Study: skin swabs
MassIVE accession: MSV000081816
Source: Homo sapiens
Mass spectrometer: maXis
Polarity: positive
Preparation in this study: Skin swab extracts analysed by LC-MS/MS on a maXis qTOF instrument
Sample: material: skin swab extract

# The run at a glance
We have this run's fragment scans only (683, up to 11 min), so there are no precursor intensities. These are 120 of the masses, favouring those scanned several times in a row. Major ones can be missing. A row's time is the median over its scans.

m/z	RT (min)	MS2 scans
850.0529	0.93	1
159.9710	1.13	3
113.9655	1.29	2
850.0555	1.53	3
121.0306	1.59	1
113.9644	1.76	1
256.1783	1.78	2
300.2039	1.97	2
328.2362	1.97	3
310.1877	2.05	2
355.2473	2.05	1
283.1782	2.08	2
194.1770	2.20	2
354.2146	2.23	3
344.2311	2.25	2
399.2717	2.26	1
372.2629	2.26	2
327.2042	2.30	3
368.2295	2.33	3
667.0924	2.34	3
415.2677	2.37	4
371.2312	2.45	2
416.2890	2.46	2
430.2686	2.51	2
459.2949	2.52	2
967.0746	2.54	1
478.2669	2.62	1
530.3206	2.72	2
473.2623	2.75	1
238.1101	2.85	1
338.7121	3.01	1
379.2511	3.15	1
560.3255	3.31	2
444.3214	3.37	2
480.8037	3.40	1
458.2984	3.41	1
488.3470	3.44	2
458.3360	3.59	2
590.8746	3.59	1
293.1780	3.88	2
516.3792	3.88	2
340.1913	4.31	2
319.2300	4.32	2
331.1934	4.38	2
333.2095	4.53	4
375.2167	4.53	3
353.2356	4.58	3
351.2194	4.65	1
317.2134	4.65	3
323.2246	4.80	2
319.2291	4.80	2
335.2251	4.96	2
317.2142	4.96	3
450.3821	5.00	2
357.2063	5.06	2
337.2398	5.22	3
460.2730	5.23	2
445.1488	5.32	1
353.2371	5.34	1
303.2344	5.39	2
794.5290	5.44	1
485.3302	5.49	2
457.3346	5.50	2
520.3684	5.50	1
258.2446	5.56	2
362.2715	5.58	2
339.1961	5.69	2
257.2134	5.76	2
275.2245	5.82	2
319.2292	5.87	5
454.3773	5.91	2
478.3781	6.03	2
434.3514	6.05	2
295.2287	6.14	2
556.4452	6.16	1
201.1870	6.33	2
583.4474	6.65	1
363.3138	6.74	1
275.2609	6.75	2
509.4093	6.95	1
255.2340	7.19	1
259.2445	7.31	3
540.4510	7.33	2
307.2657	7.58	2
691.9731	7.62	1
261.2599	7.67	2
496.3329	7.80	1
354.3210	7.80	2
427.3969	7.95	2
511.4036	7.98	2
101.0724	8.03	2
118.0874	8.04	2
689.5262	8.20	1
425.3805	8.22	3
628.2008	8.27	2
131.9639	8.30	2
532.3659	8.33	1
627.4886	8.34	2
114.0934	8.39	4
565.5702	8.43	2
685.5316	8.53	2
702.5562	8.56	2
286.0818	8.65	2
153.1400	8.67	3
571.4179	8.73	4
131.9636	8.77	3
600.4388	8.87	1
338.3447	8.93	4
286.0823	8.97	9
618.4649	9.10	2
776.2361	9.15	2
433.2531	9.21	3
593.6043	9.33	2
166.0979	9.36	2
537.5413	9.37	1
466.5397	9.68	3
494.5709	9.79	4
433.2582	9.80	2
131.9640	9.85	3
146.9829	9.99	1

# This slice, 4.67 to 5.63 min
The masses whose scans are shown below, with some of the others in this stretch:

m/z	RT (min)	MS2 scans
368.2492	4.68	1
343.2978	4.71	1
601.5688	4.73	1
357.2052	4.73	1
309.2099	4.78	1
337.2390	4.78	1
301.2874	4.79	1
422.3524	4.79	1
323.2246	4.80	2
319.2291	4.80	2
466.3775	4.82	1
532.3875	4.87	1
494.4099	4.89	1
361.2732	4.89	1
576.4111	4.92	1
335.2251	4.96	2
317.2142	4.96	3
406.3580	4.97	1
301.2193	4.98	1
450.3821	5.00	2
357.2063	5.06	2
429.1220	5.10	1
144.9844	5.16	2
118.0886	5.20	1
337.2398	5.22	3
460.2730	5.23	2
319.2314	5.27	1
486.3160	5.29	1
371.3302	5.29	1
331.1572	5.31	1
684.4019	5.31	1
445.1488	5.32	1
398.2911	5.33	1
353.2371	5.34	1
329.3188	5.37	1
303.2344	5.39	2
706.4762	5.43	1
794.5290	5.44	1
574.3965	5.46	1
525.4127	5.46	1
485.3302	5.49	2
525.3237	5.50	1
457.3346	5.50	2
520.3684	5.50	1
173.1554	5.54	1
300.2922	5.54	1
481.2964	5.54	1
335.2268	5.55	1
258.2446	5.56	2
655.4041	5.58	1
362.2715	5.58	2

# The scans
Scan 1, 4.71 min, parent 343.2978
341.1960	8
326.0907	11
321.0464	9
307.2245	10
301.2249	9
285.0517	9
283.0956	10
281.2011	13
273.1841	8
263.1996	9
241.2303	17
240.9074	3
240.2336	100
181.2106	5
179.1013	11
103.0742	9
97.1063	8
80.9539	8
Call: Best ion formula, uncertain: C19H39N2O3+.
Peak formulas, by exact mass:
m/z 103.0742 C5H11O2+
m/z 240.2336 C15H30NO+

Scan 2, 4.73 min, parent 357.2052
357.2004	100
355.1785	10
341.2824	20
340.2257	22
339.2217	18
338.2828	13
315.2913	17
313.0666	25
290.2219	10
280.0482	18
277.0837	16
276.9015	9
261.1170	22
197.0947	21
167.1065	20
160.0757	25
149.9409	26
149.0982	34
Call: Composition C20H30NaO4+; not identified further. Another ion of the same compound would help confirm this.

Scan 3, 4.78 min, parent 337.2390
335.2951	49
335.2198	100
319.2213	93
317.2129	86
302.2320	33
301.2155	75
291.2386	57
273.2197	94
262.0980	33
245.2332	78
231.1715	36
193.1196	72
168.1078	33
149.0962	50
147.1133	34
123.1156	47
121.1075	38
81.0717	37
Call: Best ion formula, uncertain: C20H33O4+. Much of the strong signal is not assigned to this ion.

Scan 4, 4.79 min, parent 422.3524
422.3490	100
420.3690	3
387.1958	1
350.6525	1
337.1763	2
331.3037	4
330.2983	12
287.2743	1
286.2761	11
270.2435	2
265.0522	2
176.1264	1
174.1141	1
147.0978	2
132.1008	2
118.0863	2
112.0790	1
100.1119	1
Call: Fragments with one fitting formula: 118.0863 C5H12NO2+, 100.1119 C6H14N+.

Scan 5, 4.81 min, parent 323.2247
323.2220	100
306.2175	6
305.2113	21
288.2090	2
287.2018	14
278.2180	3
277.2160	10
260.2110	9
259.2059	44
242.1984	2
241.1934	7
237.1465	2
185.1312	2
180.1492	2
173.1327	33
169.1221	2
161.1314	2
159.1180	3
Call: Best ion formula, uncertain: C19H31O4+.
Peak formulas, by exact mass:
m/z 159.1180 C12H15+
m/z 161.1314 C12H17+
m/z 169.1221 C10H17O2+
m/z 173.1327 C13H17+
m/z 237.1465 C14H21O3+
m/z 241.1934 C18H25+
m/z 259.2059 C18H27O+
m/z 277.2160 C18H29O2+
m/z 287.2018 C19H27O2+
m/z 305.2113 C19H29O3+
m/z 323.2220 C19H31O4+ (precursor)

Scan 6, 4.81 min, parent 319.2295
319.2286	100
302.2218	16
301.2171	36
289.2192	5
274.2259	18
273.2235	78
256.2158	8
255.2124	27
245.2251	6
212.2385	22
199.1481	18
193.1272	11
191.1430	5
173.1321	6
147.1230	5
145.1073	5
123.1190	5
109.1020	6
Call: Best ion formula, uncertain: C20H31O3+.
Peak formulas, by exact mass:
m/z 109.1020 C8H13+
m/z 173.1321 C13H17+
m/z 191.1430 C13H19O+
m/z 199.1481 C15H19+
m/z 245.2251 C18H29+
m/z 255.2124 C19H27+
m/z 273.2235 C19H29O+
m/z 289.2192 C19H29O2+
m/z 301.2171 C20H29O2+
m/z 319.2286 C20H31O3+ (precursor)
Candidates for C20H30O3 [M+H]+, with the chance of each:
Isosteviol, CC12CCC3C(CCC4C(C)(C(=O)O)CCCC34C)(CC1=O)C2, p=0.18
not listed, p=0.82

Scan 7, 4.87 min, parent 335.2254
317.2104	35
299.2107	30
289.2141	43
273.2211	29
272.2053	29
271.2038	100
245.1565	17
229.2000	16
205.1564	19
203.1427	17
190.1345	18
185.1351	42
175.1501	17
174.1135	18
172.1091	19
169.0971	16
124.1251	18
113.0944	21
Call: Composition C20H31O4+; not identified further. This scan alone may not settle the call.

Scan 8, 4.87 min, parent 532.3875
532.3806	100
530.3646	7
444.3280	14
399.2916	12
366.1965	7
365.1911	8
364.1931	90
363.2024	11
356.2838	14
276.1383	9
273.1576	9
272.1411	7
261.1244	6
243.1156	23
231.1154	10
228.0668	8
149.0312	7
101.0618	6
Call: Candidate ion formulas, none certain: C28H54NO8+ 0.10.

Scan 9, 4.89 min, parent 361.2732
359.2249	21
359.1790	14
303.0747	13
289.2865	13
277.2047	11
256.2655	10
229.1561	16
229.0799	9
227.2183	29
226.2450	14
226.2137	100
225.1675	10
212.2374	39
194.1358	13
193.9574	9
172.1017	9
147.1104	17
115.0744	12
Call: Best ion formula, uncertain: C18H37N2O5+. This scan alone may not settle the call.
Peak formulas, by exact mass:
m/z 115.0744 C6H11O2+
m/z 212.2374 C14H30N+
m/z 226.2137 C14H28NO+
m/z 256.2655 C16H34NO+
m/z 289.2865 C16H37N2O2+
Candidates for C18H36N2O5 [M+H]+, with the chance of each:
CCCCCCCCCCCC(=O)NCCN(CC(=O)O)C(O)CO, p=0.28
not listed, p=0.72

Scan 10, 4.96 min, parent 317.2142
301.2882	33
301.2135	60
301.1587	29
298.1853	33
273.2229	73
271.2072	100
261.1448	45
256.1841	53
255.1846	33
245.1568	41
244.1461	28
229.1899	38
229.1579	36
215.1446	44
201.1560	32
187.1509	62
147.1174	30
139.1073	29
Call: Best ion formula, uncertain: C20H29O3+. This scan alone may not settle the call.

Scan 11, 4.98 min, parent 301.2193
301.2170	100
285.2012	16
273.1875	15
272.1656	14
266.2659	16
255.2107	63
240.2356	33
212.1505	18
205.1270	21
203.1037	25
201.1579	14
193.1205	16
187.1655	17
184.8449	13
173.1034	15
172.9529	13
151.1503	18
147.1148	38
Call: Best ion formula, uncertain: C20H29O2+. This scan alone may not settle the call. Much of the strong signal is not assigned to this ion.

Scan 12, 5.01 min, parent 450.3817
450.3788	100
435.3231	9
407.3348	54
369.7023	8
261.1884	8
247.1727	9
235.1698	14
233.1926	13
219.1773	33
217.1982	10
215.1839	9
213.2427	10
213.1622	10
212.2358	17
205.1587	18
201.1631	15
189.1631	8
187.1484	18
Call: No confident match or formula.

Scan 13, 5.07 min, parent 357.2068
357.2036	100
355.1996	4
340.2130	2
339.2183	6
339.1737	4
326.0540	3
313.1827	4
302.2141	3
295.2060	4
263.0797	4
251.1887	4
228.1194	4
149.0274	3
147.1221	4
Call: Best ion formula, uncertain: C20H30NaO4+. This scan alone may not settle the call.

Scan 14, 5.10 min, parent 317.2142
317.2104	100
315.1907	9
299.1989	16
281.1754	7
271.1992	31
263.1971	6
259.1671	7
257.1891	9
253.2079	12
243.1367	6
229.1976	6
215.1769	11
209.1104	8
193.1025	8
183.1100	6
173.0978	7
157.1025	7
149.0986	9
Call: Composition C20H29O3+; not identified further. This scan alone may not settle the call.

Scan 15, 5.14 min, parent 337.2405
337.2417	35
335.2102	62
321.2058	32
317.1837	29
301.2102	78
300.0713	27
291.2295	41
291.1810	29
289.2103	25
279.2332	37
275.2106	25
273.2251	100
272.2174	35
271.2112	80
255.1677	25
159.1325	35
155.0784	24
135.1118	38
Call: Best ion formula, uncertain: C20H33O4+. This scan alone may not settle the call. Much of the strong signal is not assigned to this ion.

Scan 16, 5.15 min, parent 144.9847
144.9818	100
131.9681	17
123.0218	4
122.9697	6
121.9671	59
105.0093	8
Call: Best ion formula, uncertain: C5H2N2NaS+.

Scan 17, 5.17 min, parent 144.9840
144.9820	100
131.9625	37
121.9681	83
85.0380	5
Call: Best ion formula, uncertain: C5H2N2NaS+. This scan alone may not settle the call. Much of the strong signal is not assigned to this ion.

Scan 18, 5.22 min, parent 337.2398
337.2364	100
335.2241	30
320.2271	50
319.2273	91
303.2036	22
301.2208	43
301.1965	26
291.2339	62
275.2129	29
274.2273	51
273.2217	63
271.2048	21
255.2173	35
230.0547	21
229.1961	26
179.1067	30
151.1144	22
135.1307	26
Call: Best ion formula, uncertain: C20H33O4+.

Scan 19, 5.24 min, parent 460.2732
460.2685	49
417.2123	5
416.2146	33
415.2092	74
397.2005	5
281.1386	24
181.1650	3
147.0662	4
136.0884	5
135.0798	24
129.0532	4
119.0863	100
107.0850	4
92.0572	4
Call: Best ion formula, uncertain: C26H38NO6+.
Peak formulas, by exact mass:
m/z 107.0850 C8H11+
m/z 119.0863 C9H11+
m/z 129.0532 C6H9O3+
m/z 135.0798 C9H11O+
m/z 147.0662 C6H11O4+
m/z 281.1386 C15H21O5+
m/z 397.2005 C24H29O5+
m/z 415.2092 C24H31O6+
m/z 460.2685 C26H38NO6+ (precursor)

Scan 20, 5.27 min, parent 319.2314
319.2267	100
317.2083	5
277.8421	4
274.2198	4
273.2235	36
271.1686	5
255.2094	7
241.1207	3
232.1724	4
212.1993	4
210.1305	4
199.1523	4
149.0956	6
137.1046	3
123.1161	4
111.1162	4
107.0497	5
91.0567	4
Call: Candidate ion formulas, none certain: C17H35O3S+ 0.14. Mass differences fit CH2O2 to 273.2235. Fragments with one fitting formula: 111.1162 C8H15+.

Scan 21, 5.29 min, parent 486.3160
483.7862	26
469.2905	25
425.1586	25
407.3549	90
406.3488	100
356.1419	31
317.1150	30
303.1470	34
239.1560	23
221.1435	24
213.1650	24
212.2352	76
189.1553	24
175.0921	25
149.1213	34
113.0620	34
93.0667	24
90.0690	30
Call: Mass differences fit NH3 to 469.2905, HPO3 to 406.3488.

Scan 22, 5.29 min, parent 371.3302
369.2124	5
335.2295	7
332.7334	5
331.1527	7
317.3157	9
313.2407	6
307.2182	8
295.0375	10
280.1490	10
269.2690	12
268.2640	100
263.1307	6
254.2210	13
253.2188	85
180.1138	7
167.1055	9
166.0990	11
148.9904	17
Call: Best ion formula, uncertain: C21H43N2O3+. This scan alone may not settle the call.
Peak formulas, by exact mass:
m/z 167.1055 C10H15O2+
m/z 253.2188 C16H29O2+
m/z 268.2640 C17H34NO+
m/z 317.3157 C18H41N2O2+

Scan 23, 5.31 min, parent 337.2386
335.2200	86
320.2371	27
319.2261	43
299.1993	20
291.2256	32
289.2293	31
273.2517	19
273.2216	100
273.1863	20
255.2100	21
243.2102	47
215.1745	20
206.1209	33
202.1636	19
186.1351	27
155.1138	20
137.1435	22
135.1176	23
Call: Composition C20H33O4+; not identified further.

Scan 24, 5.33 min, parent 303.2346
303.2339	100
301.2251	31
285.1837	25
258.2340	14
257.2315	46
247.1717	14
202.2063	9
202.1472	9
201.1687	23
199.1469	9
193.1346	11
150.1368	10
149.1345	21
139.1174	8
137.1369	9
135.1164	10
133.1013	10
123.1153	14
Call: Composition C20H31O2+; not identified further. This scan alone may not settle the call.

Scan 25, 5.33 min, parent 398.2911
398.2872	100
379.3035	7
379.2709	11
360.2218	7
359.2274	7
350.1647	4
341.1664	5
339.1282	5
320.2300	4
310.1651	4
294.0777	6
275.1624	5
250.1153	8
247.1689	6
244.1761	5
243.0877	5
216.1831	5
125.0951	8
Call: Best ion formula, uncertain: C20H41NNaO5+. Another ion of the same compound would help confirm this.

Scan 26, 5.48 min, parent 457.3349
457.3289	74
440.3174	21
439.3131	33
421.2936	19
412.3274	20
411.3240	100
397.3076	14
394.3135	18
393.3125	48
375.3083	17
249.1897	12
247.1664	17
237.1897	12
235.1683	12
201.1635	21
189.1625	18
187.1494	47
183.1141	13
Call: Composition C29H45O4+; not identified further. This scan alone may not settle the call.
Peak formulas, by exact mass:
m/z 187.1494 C14H19+
m/z 189.1625 C14H21+
m/z 201.1635 C15H21+
m/z 235.1683 C15H23O2+
m/z 247.1664 C16H23O2+
m/z 375.3083 C28H39+
m/z 393.3125 C28H41O+
m/z 397.3076 C27H41O2+
m/z 411.3240 C28H43O2+
m/z 457.3289 C29H45O4+ (precursor)

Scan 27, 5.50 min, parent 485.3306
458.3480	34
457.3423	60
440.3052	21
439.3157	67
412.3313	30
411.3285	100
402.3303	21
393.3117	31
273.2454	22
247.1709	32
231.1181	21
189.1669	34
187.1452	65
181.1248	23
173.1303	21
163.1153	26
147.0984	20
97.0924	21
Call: Best ion formula, uncertain: C30H45O5+. This scan alone may not settle the call. Much of the strong signal is not assigned to this ion.

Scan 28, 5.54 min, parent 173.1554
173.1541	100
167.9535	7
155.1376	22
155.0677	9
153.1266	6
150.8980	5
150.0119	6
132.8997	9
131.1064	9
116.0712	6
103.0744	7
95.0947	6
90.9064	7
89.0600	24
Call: Composition C10H21O2+; not identified further. This scan alone may not settle the call.

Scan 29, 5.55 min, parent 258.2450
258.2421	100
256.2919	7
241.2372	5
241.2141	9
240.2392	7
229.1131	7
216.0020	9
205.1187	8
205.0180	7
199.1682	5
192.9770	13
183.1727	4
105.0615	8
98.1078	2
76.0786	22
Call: Best ion formula, uncertain: C15H32NO2+. This scan alone may not settle the call.

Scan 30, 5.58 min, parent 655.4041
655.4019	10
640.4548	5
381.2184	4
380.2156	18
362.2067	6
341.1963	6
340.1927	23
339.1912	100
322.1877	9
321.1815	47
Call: Best ion formula, uncertain: C40H56NaO6+.

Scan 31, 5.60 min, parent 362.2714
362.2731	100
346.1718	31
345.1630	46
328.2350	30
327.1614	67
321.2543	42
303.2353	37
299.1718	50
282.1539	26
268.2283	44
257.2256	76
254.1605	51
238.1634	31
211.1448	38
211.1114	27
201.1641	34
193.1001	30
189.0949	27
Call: Best ion formula, uncertain: C22H36NO3+. This scan alone may not settle the call. Much of the strong signal is not assigned to this ion.

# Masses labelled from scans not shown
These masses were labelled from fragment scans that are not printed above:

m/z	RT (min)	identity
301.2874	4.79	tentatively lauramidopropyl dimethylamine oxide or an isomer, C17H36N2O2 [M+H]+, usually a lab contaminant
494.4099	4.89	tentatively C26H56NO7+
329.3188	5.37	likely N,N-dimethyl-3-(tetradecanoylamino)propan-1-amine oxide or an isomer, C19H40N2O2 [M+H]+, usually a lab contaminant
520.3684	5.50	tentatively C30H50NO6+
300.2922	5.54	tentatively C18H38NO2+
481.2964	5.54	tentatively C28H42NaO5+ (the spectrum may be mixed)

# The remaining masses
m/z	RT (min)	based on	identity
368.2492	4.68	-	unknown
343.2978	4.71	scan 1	tentatively C19H39N2O3+
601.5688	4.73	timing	probably [2M+H]+ of the molecule that gives 301.2874 (tentatively lauramidopropyl dimethylamine oxide or an isomer), usually a lab contaminant
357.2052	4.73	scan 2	probably C20H30NaO4+
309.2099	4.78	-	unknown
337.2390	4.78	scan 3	tentatively C20H33O4+ (the spectrum may be mixed)
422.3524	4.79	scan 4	unknown
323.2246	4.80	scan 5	tentatively C19H31O4+
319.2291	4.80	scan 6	tentatively C20H31O3+
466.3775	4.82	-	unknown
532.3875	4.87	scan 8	unknown
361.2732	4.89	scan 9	tentatively C18H37N2O5+
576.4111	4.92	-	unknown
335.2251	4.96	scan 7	probably C20H31O4+
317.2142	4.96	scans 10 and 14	tentatively C20H29O3+
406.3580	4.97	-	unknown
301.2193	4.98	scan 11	tentatively C20H29O2+ (the spectrum may be mixed)
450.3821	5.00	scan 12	unknown
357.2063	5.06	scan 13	tentatively C20H30NaO4+
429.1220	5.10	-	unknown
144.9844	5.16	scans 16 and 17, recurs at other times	tentatively C5H2N2NaS+ (perhaps background, or a peak's tail)
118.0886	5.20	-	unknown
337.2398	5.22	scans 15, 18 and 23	tentatively C20H33O4+ (the spectrum may be mixed)
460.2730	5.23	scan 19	tentatively C26H38NO6+
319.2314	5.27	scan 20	unknown
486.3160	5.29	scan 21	unknown
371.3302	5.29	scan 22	tentatively C21H43N2O3+
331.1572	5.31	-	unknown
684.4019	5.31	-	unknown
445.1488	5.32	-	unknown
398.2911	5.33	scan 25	tentatively C20H41NNaO5+
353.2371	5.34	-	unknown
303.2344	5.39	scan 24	probably C20H31O2+
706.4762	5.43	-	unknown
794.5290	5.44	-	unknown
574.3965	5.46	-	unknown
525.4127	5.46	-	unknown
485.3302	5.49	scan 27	tentatively C30H45O5+ (the spectrum may be mixed)
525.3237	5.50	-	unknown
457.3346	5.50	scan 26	probably C29H45O4+
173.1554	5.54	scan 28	probably C10H21O2+
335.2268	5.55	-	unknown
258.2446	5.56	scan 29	tentatively C15H32NO2+
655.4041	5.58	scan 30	tentatively C40H56NaO6+
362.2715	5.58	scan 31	tentatively C22H36NO3+ (the spectrum may be mixed)

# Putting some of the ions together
- At 4.79 min, 2 masses probably come from one molecule, tentatively lauramidopropyl dimethylamine oxide or an isomer (C17H36N2O2), usually a lab contaminant: 301.2874 [M+H]+ and 601.5688 [2M+H]+.